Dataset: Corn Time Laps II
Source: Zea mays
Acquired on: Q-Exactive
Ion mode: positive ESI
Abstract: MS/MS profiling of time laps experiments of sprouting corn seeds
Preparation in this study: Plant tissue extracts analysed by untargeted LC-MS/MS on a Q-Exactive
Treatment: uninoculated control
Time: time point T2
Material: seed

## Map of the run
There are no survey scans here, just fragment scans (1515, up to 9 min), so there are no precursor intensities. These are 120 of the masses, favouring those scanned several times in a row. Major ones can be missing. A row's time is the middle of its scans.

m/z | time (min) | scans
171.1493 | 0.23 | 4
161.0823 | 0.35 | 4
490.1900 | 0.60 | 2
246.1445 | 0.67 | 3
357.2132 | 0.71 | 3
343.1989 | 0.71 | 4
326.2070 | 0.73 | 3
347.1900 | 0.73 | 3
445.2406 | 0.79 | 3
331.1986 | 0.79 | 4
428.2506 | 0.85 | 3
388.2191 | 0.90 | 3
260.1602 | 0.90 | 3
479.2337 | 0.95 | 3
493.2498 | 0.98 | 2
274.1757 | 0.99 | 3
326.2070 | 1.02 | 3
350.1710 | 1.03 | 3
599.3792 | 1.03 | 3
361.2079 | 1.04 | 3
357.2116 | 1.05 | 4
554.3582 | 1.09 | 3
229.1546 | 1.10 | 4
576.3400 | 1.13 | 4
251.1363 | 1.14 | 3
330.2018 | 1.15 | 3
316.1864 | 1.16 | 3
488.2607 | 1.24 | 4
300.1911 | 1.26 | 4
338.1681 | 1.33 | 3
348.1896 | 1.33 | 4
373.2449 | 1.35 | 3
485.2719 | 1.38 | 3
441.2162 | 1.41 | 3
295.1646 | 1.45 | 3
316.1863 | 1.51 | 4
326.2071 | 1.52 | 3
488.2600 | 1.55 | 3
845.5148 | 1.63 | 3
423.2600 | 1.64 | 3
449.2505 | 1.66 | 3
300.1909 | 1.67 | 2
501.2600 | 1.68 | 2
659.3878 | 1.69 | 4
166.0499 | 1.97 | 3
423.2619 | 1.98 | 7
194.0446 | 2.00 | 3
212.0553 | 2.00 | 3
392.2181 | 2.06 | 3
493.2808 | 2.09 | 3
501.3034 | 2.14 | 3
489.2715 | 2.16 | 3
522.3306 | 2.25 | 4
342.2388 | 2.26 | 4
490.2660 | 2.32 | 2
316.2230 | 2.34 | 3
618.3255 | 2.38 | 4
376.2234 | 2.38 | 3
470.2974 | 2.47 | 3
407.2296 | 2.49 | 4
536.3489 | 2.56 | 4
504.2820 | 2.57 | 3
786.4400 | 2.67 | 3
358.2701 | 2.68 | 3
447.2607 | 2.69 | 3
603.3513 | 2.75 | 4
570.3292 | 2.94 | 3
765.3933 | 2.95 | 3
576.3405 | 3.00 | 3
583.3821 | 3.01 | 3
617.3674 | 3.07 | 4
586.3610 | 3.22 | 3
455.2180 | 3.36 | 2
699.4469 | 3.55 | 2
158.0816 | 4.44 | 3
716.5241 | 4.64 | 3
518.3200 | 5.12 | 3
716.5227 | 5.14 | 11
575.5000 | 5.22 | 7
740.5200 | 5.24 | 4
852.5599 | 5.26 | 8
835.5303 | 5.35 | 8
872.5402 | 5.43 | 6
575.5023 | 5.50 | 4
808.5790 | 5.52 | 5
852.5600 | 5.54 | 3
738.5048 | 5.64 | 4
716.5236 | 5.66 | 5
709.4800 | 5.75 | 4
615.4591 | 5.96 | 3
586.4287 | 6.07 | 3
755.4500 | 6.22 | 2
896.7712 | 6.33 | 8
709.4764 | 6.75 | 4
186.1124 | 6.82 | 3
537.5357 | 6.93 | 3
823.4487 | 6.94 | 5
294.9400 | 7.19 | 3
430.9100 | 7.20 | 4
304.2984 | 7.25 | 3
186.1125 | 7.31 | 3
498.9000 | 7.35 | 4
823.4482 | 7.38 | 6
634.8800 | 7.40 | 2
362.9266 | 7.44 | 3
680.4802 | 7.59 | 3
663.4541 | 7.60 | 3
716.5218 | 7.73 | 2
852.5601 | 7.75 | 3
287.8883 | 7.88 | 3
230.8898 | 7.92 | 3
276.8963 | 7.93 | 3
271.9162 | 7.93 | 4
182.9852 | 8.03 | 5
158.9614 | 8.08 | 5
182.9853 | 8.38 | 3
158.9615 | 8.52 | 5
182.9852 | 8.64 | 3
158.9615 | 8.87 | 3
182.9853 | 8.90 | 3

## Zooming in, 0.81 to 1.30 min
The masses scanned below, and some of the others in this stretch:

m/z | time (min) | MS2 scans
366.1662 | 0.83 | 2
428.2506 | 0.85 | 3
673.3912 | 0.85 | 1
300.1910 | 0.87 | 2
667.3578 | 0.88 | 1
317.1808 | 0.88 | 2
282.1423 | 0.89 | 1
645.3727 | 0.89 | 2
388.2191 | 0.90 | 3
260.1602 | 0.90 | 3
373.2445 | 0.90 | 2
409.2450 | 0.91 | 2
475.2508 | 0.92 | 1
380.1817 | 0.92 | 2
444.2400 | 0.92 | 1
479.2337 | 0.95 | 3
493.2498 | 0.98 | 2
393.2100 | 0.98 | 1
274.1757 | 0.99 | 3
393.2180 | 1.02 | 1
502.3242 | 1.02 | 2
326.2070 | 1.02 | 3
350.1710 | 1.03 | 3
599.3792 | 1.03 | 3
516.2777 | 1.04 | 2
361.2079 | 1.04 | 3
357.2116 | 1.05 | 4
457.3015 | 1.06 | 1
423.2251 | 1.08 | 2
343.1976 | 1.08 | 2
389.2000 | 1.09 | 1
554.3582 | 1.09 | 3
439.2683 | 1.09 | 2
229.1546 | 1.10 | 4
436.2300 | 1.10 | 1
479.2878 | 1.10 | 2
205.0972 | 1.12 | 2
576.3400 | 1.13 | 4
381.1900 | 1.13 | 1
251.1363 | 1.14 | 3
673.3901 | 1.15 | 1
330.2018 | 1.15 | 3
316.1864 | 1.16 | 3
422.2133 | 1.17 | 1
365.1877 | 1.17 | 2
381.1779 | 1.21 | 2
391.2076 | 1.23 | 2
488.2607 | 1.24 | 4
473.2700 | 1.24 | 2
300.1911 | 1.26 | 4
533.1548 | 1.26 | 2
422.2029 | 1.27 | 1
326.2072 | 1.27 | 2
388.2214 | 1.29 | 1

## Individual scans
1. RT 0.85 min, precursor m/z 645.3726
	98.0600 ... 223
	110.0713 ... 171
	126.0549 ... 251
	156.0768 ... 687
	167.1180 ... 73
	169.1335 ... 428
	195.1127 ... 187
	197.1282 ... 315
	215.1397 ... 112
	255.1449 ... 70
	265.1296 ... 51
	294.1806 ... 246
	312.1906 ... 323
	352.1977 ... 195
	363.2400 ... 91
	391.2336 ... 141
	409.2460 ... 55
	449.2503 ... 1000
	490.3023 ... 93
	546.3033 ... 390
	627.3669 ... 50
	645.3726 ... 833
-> Ion C31H49N8O7+, likely [M+H]+ of C31H48N8O7; structure open. Class: Polypeptides.
Peak assignments:
  98.0600 C5H8NO+
  110.0713 C5H8N3+
  126.0549 C6H8NO2+
  156.0768 C6H10N3O2+
  167.1180 C9H15N2O+
  169.1335 C9H17N2O+
  195.1127 C10H15N2O2+
  197.1282 C10H17N2O2+
  215.1397 C10H19N2O3+
  265.1296 C12H17N4O3+
  294.1806 C15H24N3O3+
  352.1977 C16H26N5O4+
  363.2400 C19H31N4O3+
  449.2503 C21H33N6O5+ (C10H16N2O2 lost)
  490.3023 C25H40N5O5+ (C6H9N3O2 lost)
  546.3033 C26H40N7O6+ (C5H9NO lost)
  645.3726 precursor
Structure candidates for C31H48N8O7 [M+H]+, most likely first:
  CC(C)C(N)C(=O)N1CCCC1C(=O)N1CCCC1C(=O)N1CCCC1C(=O)NC(C(=O)NC(Cc1cnc[nH]1)C(=O)O)C(C)C (in silico): 0.16
  something else: 0.84

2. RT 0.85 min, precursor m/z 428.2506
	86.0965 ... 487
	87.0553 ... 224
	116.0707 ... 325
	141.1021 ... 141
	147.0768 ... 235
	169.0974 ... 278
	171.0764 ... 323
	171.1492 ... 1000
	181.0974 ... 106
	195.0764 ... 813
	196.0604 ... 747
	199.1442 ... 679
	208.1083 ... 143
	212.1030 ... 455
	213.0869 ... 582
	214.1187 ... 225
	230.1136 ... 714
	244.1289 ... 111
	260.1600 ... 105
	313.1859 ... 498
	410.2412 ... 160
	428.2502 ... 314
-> Ion C19H34N5O6+, likely [M+H]+ of C19H33N5O6; structure open.
Peak assignments:
  86.0965 C5H12N+
  87.0553 C3H7N2O+
  116.0707 C5H10NO2+
  141.1021 C7H13N2O+
  147.0768 C5H11N2O3+
  169.0974 C8H13N2O2+
  171.0764 C7H11N2O3+
  171.1492 C9H19N2O+
  181.0974 C9H13N2O2+
  195.0764 C9H11N2O3+
  196.0604 C9H10NO4+
  199.1442 C10H19N2O2+
  208.1083 C10H14N3O2+
  212.1030 C9H14N3O3+
  213.0869 C9H13N2O4+
  214.1187 C9H16N3O3+
  230.1136 C9H16N3O4+ (C10H18N2O2 lost)
  244.1289 C10H18N3O4+ (C9H16N2O2 lost)
  260.1600 C11H22N3O4+ (C8H12N2O2 lost)
  313.1859 C14H25N4O4+ (C5H9NO2 lost)
  410.2412 C19H32N5O5+ (H2O lost)
  428.2502 precursor

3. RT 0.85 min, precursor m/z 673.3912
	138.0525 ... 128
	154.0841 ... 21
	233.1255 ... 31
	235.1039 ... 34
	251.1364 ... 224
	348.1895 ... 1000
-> The ion is C32H54N6NaO8+.
Peak assignments:
  138.0525 C5H9NNaO2+
  251.1364 C11H20N2NaO3+
  348.1895 C16H27N3NaO4+

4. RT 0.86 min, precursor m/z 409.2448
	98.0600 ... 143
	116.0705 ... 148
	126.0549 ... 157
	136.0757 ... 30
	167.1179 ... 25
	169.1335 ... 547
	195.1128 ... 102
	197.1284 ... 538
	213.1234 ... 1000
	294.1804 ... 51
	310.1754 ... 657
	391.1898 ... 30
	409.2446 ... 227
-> Ion C20H33N4O5+, likely [M+H]+ of C20H32N4O5; structure open. Class: Polypeptides.
Peak assignments:
  98.0600 C5H8NO+
  116.0705 C5H10NO2+
  126.0549 C6H8NO2+
  169.1335 C9H17N2O+
  195.1128 C10H15N2O2+
  197.1284 C10H17N2O2+
  213.1234 C10H17N2O3+ (C10H16N2O2 lost)
  294.1804 C15H24N3O3+ (C5H9NO2 lost)
  310.1754 C15H24N3O4+ (C5H9NO lost)
  409.2446 precursor
Structure candidates for C20H32N4O5 [M+H]+, most likely first:
  CC(C)C(N)C(=O)N1CCCC1C(=O)N1CCCC1C(=O)N1CCCC1C(=O)O (in silico): 0.22
  something else: 0.78

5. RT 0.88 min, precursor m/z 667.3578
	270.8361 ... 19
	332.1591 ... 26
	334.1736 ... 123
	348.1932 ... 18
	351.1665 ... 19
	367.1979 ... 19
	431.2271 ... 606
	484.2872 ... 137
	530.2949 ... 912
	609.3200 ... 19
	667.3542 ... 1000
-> Formula candidates: C37H51N2O9+, score 0.14. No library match.

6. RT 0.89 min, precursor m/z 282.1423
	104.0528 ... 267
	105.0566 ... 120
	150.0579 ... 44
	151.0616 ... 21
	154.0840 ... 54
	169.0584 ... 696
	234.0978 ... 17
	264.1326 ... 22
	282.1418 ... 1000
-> Ion C11H21N3NaO4+, likely [M+Na]+ of C11H21N3O4; structure open. Another ion of the same compound would help confirm this.
Peak assignments:
  154.0840 C6H13NNaO2+ (C5H8N2O2 lost)
  169.0584 C5H10N2NaO3+ (C6H11NO lost)
  282.1418 precursor

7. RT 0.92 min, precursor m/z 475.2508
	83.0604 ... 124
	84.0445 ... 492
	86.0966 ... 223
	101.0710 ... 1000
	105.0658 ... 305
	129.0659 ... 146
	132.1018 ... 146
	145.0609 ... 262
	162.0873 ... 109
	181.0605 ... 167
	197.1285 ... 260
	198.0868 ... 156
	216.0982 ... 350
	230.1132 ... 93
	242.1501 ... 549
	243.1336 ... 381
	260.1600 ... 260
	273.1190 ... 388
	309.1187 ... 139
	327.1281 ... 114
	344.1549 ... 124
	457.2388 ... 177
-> Ion C19H35N6O8+, likely [M+H]+ of C19H34N6O8; structure open.
Peak assignments:
  83.0604 C4H7N2+
  84.0445 C4H6NO+
  86.0966 C5H12N+
  101.0710 C4H9N2O+
  105.0658 C3H9N2O2+
  129.0659 C5H9N2O2+
  132.1018 C6H14NO2+
  145.0609 C5H9N2O3+
  162.0873 C5H12N3O3+
  181.0605 C8H9N2O3+
  197.1285 C10H17N2O2+
  198.0868 C8H12N3O3+
  216.0982 C8H14N3O4+
  230.1132 C9H16N3O4+
  242.1501 C11H20N3O3+
  243.1336 C11H19N2O4+
  260.1600 C11H22N3O4+
  273.1190 C10H17N4O5+
  344.1549 C13H22N5O6+ (C6H13NO2 lost)
  457.2388 C19H33N6O7+ (H2O lost)

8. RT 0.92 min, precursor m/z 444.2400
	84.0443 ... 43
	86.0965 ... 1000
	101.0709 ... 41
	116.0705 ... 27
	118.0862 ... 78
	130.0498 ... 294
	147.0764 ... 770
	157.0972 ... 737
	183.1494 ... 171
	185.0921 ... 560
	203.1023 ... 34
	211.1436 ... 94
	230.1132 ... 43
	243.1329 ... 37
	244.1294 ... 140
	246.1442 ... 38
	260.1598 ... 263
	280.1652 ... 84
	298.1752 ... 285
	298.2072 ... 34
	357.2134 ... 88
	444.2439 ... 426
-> Fragments with one fitting formula: 157.0972 C7H13N2O2+, 147.0764 C5H11N2O3+, 130.0498 C5H8NO3+, 118.0862 C5H12NO2+, 86.0965 C5H12N+. No confident formula. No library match.

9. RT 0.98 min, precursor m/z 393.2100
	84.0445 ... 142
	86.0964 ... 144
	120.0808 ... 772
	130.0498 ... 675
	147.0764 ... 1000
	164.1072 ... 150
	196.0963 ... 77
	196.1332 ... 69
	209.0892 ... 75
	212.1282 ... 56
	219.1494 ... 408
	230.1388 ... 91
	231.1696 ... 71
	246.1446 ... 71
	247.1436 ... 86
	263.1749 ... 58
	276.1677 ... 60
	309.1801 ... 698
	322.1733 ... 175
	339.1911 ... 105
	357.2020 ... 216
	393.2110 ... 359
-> Ion C17H30N4NaO5+, likely [M+Na]+ of C17H30N4O5; structure open. Another ion of the same compound would help confirm this.
Peak assignments:
  84.0445 C4H6NO+
  86.0964 C5H12N+
  120.0808 C8H10N+
  130.0498 C5H8NO3+
  147.0764 C5H11N2O3+
  164.1072 C10H14NO+
  196.0963 C10H14NO3+ (C7H16N3NaO2 lost)
  196.1332 C11H18NO2+ (C6H12N3NaO3 lost)
  209.0892 C8H14N2NaO3+ (C9H16N2O2 lost)
  212.1282 C11H18NO3+ (C6H12N3NaO2 lost)
  219.1494 C13H19N2O+ (C4H11N2NaO4 lost)
  230.1388 C11H20NO4+ (C6H10N3NaO lost)
  231.1696 C11H23N2O3+ (C6H7N2NaO2 lost)
  246.1446 C10H20N3O4+ (C7H10NNaO lost)
  247.1436 C14H19N2O2+
  263.1749 C15H23N2O2+ (C2H7N2NaO3 lost)
  276.1677 C13H23N3NaO2+ (C4H7NO3 lost)
  309.1801 C16H25N2O4+ (CH5N2NaO lost)
  322.1733 C14H25N3NaO4+ (C3H5NO lost)
  339.1911 C17H27N2O5+ (H3N2Na lost)
  393.2110 precursor

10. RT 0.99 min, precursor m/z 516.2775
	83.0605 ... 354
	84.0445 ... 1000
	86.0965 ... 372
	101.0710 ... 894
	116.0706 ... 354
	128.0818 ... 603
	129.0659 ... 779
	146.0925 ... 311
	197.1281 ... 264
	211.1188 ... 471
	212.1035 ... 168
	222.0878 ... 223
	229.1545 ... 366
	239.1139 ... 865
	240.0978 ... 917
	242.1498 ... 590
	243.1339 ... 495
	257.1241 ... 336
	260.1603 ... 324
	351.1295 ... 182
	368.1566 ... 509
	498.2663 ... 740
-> Ion C21H38N7O8+, likely [M+H]+ of C21H37N7O8; structure open.
Peak assignments:
  83.0605 C4H7N2+
  84.0445 C4H6NO+
  86.0965 C5H12N+
  101.0710 C4H9N2O+
  116.0706 C5H10NO2+
  128.0818 C5H10N3O+
  129.0659 C5H9N2O2+
  146.0925 C5H12N3O2+
  197.1281 C10H17N2O2+
  211.1188 C9H15N4O2+
  212.1035 C9H14N3O3+
  222.0878 C10H12N3O3+
  229.1545 C11H21N2O3+
  239.1139 C10H15N4O3+
  240.0978 C10H14N3O4+
  242.1498 C11H20N3O3+
  243.1339 C11H19N2O4+
  260.1603 C11H22N3O4+
  351.1295 C17H21NO7+•
  368.1566 C15H22N5O6+ (C6H16N2O2 lost)
  498.2663 C21H36N7O7+ (H2O lost)
Structure candidates for C21H37N7O8 [M+H]+, most likely first:
  CC(C)CC(NC(=O)C(CCC(N)=O)NC(=O)C(CCC(N)=O)NC(=O)C(N)CCC(N)=O)C(=O)O (in silico): 0.07
  CCC(C)C(NC(=O)C(CCC(N)=O)NC(=O)C(CCC(N)=O)NC(=O)C(N)CCC(N)=O)C(=O)O (in silico): 0.05
  something else: 0.88

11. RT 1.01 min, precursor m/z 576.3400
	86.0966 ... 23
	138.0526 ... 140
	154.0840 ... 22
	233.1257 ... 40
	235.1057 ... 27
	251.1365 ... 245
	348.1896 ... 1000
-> Formula candidates: C32H47N3NaO5+, score 0.10. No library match.

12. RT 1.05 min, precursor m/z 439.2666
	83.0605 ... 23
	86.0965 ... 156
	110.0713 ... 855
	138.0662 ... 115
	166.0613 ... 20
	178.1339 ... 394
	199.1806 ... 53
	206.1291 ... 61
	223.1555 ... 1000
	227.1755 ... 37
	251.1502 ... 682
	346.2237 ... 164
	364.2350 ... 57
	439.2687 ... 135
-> Ion C20H35N6O5+, likely [M+H]+ of C20H34N6O5; structure open.
Peak assignments:
  86.0965 C5H12N+
  110.0713 C5H8N3+
  138.0662 C6H8N3O+
  178.1339 C10H16N3+
  199.1806 C11H23N2O+
  206.1291 C11H16N3O+
  223.1555 C11H19N4O+
  251.1502 C12H19N4O2+ (C8H16N2O3 lost)
  346.2237 C18H28N5O2+ (C2H7NO3 lost)
  364.2350 C18H30N5O3+ (C2H5NO2 lost)
  439.2687 precursor

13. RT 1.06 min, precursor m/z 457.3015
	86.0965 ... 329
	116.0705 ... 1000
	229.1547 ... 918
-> The ion is C22H41N4O6+. Class: Carboxylic acids and derivatives.
Peak assignments:
  86.0965 C5H12N+
  116.0705 C5H10NO2+
  229.1547 C11H21N2O3+

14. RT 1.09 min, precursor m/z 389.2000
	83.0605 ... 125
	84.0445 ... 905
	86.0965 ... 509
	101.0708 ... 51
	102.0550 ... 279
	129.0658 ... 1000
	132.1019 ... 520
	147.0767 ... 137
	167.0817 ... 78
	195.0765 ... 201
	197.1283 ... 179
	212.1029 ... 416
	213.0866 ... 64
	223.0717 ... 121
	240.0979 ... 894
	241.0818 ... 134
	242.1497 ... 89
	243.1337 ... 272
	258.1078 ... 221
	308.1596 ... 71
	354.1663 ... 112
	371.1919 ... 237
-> Ion C16H29N4O7+, likely [M+H]+ of C16H28N4O7; structure open.
Peak assignments:
  83.0605 C4H7N2+
  84.0445 C4H6NO+
  86.0965 C5H12N+
  101.0708 C4H9N2O+
  102.0550 C4H8NO2+
  129.0658 C5H9N2O2+
  132.1019 C6H14NO2+
  147.0767 C5H11N2O3+
  167.0817 C8H11N2O2+
  195.0765 C9H11N2O3+ (C7H18N2O4 lost)
  197.1283 C10H17N2O2+ (C6H12N2O5 lost)
  212.1029 C9H14N3O3+ (C7H15NO4 lost)
  213.0866 C9H13N2O4+ (C7H16N2O3 lost)
  240.0979 C10H14N3O4+ (C6H15NO3 lost)
  241.0818 C10H13N2O5+ (C6H16N2O2 lost)
  242.1497 C11H20N3O3+ (C5H9NO4 lost)
  243.1337 C11H19N2O4+ (C5H10N2O3 lost)
  258.1078 C10H16N3O5+ (C6H13NO2 lost)
  308.1596 C15H22N3O4+
  354.1663 C16H24N3O6+ (H2O + NH3 lost)
  371.1919 C16H27N4O6+ (H2O lost)
Structure candidates for C16H28N4O7 [M+H]+, most likely first:
  Gln-Glu-Ile, CCC(C)C(NC(=O)C(CCC(=O)O)NC(=O)C(N)CCC(N)=O)C(=O)O: 0.06
  Glu-Gln-Ile, CCC(C)C(NC(=O)C(CCC(N)=O)NC(=O)C(N)CCC(=O)O)C(=O)O: 0.04
  something else: 0.90

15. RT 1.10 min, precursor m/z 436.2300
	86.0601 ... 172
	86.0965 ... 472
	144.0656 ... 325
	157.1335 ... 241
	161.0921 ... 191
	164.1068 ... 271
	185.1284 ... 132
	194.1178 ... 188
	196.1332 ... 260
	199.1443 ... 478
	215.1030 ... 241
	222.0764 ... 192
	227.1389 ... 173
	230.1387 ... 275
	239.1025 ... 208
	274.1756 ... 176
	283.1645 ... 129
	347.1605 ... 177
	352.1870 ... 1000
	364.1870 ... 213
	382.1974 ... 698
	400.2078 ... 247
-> Ion C18H34N3O9+, likely [M+H]+ of C18H33N3O9; structure open.
Peak assignments:
  86.0601 C4H8NO+
  86.0965 C5H12N+
  144.0656 C6H10NO3+
  157.1335 C8H17N2O+
  161.0921 C6H13N2O3+
  164.1068 C10H14NO+
  185.1284 C9H17N2O2+
  194.1178 C11H16NO2+
  196.1332 C11H18NO2+
  199.1443 C10H19N2O2+
  215.1030 C9H15N2O4+
  222.0764 C11H12NO4+
  227.1389 C11H19N2O3+
  230.1387 C11H20NO4+
  239.1025 C11H15N2O4+
  274.1756 C12H24N3O4+ (C6H10O5 lost)
  283.1645 C14H23N2O4+ (C4H11NO5 lost)
  347.1605 C18H23N2O5+
  352.1870 C17H26N3O5+
  364.1870 C18H26N3O5+
  382.1974 C18H28N3O6+ (3 H2O lost)
  400.2078 C18H30N3O7+ (2 H2O lost)

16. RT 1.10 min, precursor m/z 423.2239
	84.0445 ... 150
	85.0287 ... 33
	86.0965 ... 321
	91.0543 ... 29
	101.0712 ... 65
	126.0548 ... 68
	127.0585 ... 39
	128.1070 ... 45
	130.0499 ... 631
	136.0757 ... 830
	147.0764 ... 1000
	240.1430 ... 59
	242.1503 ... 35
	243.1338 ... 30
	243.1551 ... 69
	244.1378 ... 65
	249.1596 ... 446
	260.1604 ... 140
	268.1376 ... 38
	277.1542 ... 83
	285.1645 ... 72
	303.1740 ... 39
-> Tentatively Tyr-Leu-Gln, CC(C)CC(NC(=O)C(N)Cc1ccc(O)cc1)C(=O)NC(CCC(N)=O)C(=O)O or a related isomer (C20H30N4O6, [M+H]+).
Peak assignments:
  84.0445 C4H6NO+
  86.0965 C5H12N+
  101.0712 C4H9N2O+
  126.0548 C6H8NO2+
  128.1070 C7H14NO+
  130.0499 C5H8NO3+
  136.0757 C8H10NO+
  147.0764 C5H11N2O3+
  249.1596 C14H21N2O2+ (C6H10N2O4 lost)
  260.1604 C11H22N3O4+ (C9H9NO2 lost)
  277.1542 C15H21N2O3+ (C5H10N2O3 lost)
Structure candidates for C20H30N4O6 [M+H]+, most likely first:
  Tyr-Leu-Gln, CC(C)CC(NC(=O)C(N)Cc1ccc(O)cc1)C(=O)NC(CCC(N)=O)C(=O)O: 0.18
  something else: 0.82

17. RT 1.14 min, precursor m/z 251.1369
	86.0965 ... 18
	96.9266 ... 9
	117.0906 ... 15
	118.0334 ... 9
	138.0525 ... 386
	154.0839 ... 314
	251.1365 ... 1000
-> Ion C11H20N2NaO3+, likely [M+Na]+ of C11H20N2O3; structure open.
Peak assignments:
  86.0965 C5H12N+ (C6H8NNaO3 lost)
  138.0525 C5H9NNaO2+ (C6H11NO lost)
  154.0839 C6H13NNaO2+ (C5H7NO lost)
  251.1365 precursor
Structure candidates for C11H20N2O3 [M+Na]+, most likely first:
  H-Ile-Pro-OH, CCC(C)C(N)C(=O)N1CCCC1C(=O)O: 0.12
  Leucylproline, CC(C)CC(N)C(=O)N1CCCC1C(=O)O: 0.11
  something else: 0.77

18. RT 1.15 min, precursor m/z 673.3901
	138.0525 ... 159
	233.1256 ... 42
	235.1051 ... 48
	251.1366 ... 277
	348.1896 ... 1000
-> The ion is C32H54N6NaO8+. Class: Polypeptides.
Peak assignments:
  138.0525 C5H9NNaO2+
  235.1051 C10H16N2NaO3+
  251.1366 C11H20N2NaO3+
  348.1896 C16H27N3NaO4+

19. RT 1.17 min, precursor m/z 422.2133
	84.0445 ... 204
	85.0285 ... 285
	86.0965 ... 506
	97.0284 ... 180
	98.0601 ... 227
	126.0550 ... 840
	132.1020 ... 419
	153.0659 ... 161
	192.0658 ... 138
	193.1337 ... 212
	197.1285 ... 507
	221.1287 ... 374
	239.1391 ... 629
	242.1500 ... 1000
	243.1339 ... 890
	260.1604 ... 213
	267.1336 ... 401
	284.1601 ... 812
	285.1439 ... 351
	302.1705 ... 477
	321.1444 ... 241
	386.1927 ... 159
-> Ion C17H32N3O9+, likely [M+H]+ of C17H31N3O9; structure open.
Peak assignments:
  84.0445 C4H6NO+
  85.0285 C4H5O2+
  86.0965 C5H12N+
  97.0284 C5H5O2+
  98.0601 C5H8NO+
  126.0550 C6H8NO2+
  132.1020 C6H14NO2+
  153.0659 C7H9N2O2+
  192.0658 C10H10NO3+
  193.1337 C11H17N2O+
  197.1285 C10H17N2O2+
  221.1287 C12H17N2O2+
  239.1391 C12H19N2O3+ (C5H13NO6 lost)
  242.1500 C11H20N3O3+ (C6H12O6 lost)
  243.1339 C11H19N2O4+ (C6H13NO5 lost)
  260.1604 C11H22N3O4+ (C6H10O5 lost)
  284.1601 C13H22N3O4+ (C4H10O5 lost)
  285.1439 C13H21N2O5+ (C4H11NO4 lost)
  302.1705 C13H24N3O5+ (C4H8O4 lost)
  321.1444 C16H21N2O5+
  386.1927 C17H28N3O7+ (2 H2O lost)

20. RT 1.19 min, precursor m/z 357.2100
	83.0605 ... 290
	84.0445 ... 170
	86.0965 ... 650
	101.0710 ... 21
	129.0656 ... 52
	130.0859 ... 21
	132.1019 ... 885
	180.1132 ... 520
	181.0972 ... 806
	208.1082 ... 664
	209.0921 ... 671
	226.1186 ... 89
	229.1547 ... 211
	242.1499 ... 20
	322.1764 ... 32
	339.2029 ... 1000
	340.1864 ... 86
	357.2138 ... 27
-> Ion formula probably C16H29N4O5+.
Peak assignments:
  83.0605 C4H7N2+
  84.0445 C4H6NO+
  86.0965 C5H12N+
  129.0656 C5H9N2O2+
  132.1019 C6H14NO2+
  180.1132 C9H14N3O+ (C7H15NO4 lost)
  181.0972 C9H13N2O2+ (C7H16N2O3 lost)
  208.1082 C10H14N3O2+ (C6H15NO3 lost)
  209.0921 C10H13N2O3+ (C6H16N2O2 lost)
  226.1186 C10H16N3O3+ (C6H13NO2 lost)
  229.1547 C11H21N2O3+ (C5H8N2O2 lost)
  339.2029 C16H27N4O4+ (H2O lost)
  340.1864 C16H26N3O5+ (NH3 lost)
  357.2138 precursor

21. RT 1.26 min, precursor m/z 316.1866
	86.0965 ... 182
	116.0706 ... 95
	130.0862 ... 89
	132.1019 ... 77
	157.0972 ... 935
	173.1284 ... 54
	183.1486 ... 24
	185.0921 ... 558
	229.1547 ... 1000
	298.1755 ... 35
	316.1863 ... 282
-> Ion C14H26N3O5+, likely [M+H]+ of C14H25N3O5; structure open.
Peak assignments:
  86.0965 C5H12N+
  116.0706 C5H10NO2+
  130.0862 C6H12NO2+ (C8H14N2O3 lost)
  132.1019 C6H14NO2+ (C8H12N2O3 lost)
  157.0972 C7H13N2O2+ (C7H13NO3 lost)
  173.1284 C8H17N2O2+ (C6H9NO3 lost)
  185.0921 C8H13N2O3+ (C6H13NO2 lost)
  229.1547 C11H21N2O3+ (C3H5NO2 lost)
  316.1863 precursor

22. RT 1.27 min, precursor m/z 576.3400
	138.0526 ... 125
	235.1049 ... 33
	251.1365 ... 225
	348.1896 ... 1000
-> Formula candidates: C32H47N3NaO5+, score 0.11. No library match.

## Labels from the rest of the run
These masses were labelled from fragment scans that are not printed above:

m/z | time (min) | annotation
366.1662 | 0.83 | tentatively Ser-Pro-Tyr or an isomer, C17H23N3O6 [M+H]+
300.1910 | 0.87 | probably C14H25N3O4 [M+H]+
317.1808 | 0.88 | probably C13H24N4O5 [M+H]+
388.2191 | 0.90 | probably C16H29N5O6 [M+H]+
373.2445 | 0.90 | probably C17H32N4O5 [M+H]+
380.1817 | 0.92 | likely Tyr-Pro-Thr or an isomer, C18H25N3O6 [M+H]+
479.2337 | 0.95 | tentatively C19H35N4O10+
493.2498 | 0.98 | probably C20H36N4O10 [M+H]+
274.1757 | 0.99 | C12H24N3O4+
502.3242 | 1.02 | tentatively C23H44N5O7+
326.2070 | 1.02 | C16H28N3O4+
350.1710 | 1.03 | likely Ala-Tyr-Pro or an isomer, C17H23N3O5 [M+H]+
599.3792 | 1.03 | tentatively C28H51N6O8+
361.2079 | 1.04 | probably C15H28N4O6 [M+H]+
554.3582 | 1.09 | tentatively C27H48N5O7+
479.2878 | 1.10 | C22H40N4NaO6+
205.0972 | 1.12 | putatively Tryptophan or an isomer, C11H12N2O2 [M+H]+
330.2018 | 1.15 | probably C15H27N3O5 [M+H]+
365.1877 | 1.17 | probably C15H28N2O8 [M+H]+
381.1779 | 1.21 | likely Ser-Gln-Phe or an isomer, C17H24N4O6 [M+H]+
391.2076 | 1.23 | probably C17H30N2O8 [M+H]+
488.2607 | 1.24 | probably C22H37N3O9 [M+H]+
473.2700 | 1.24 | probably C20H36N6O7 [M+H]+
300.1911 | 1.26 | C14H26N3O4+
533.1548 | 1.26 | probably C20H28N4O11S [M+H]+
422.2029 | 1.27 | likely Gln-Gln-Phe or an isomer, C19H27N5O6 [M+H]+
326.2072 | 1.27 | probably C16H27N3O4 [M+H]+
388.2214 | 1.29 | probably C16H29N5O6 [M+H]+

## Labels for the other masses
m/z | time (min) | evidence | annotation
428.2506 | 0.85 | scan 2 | probably C19H33N5O6 [M+H]+
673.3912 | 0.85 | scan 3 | C32H54N6NaO8+
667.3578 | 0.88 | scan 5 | no label
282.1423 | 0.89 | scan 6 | probably C11H21N3O4 [M+Na]+
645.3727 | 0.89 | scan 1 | probably C31H48N8O7 [M+H]+
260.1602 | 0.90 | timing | probably [M+H]+ of the molecule that gives 282.1423 (C11H21N3O4)
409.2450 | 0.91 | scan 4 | probably C20H32N4O5 [M+H]+
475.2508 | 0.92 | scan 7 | probably C19H34N6O8 [M+H]+
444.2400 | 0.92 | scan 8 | no label
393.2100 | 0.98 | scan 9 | probably C17H30N4O5 [M+Na]+
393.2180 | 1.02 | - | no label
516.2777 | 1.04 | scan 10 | probably C21H37N7O8 [M+H]+
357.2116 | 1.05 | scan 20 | tentatively C16H29N4O5+
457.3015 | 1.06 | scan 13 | C22H41N4O6+
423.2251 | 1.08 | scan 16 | tentatively Tyr-Leu-Gln or an isomer, C20H30N4O6 [M+H]+
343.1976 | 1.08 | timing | probably [M+H-H2O]+ of the molecule that gives 361.2079 (C15H28N4O6)
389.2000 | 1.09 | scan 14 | probably C16H28N4O7 [M+H]+
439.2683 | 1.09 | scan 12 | probably C20H34N6O5 [M+H]+
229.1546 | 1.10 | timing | probably [M+H]+ of the molecule that gives 251.1363 (C11H20N2O3)
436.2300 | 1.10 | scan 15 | probably C18H33N3O9 [M+H]+
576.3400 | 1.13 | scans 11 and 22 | no label
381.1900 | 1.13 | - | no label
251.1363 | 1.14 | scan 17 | probably C11H20N2O3 [M+Na]+
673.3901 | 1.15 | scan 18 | C32H54N6NaO8+
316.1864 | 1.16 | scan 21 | probably C14H25N3O5 [M+H]+
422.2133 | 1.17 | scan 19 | probably C17H31N3O9 [M+H]+

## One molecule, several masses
- At 0.89 min, 2 masses probably come from one molecule, C11H21N3O4: 282.1423 [M+Na]+ and 260.1602 [M+H]+.
- At 1.04 min, 2 masses probably come from one molecule, C15H28N4O6: 361.2079 [M+H]+ and 343.1976 [M+H-H2O]+.
- At 1.14 min, 2 masses probably come from one molecule, C11H20N2O3: 251.1363 [M+Na]+ and 229.1546 [M+H]+.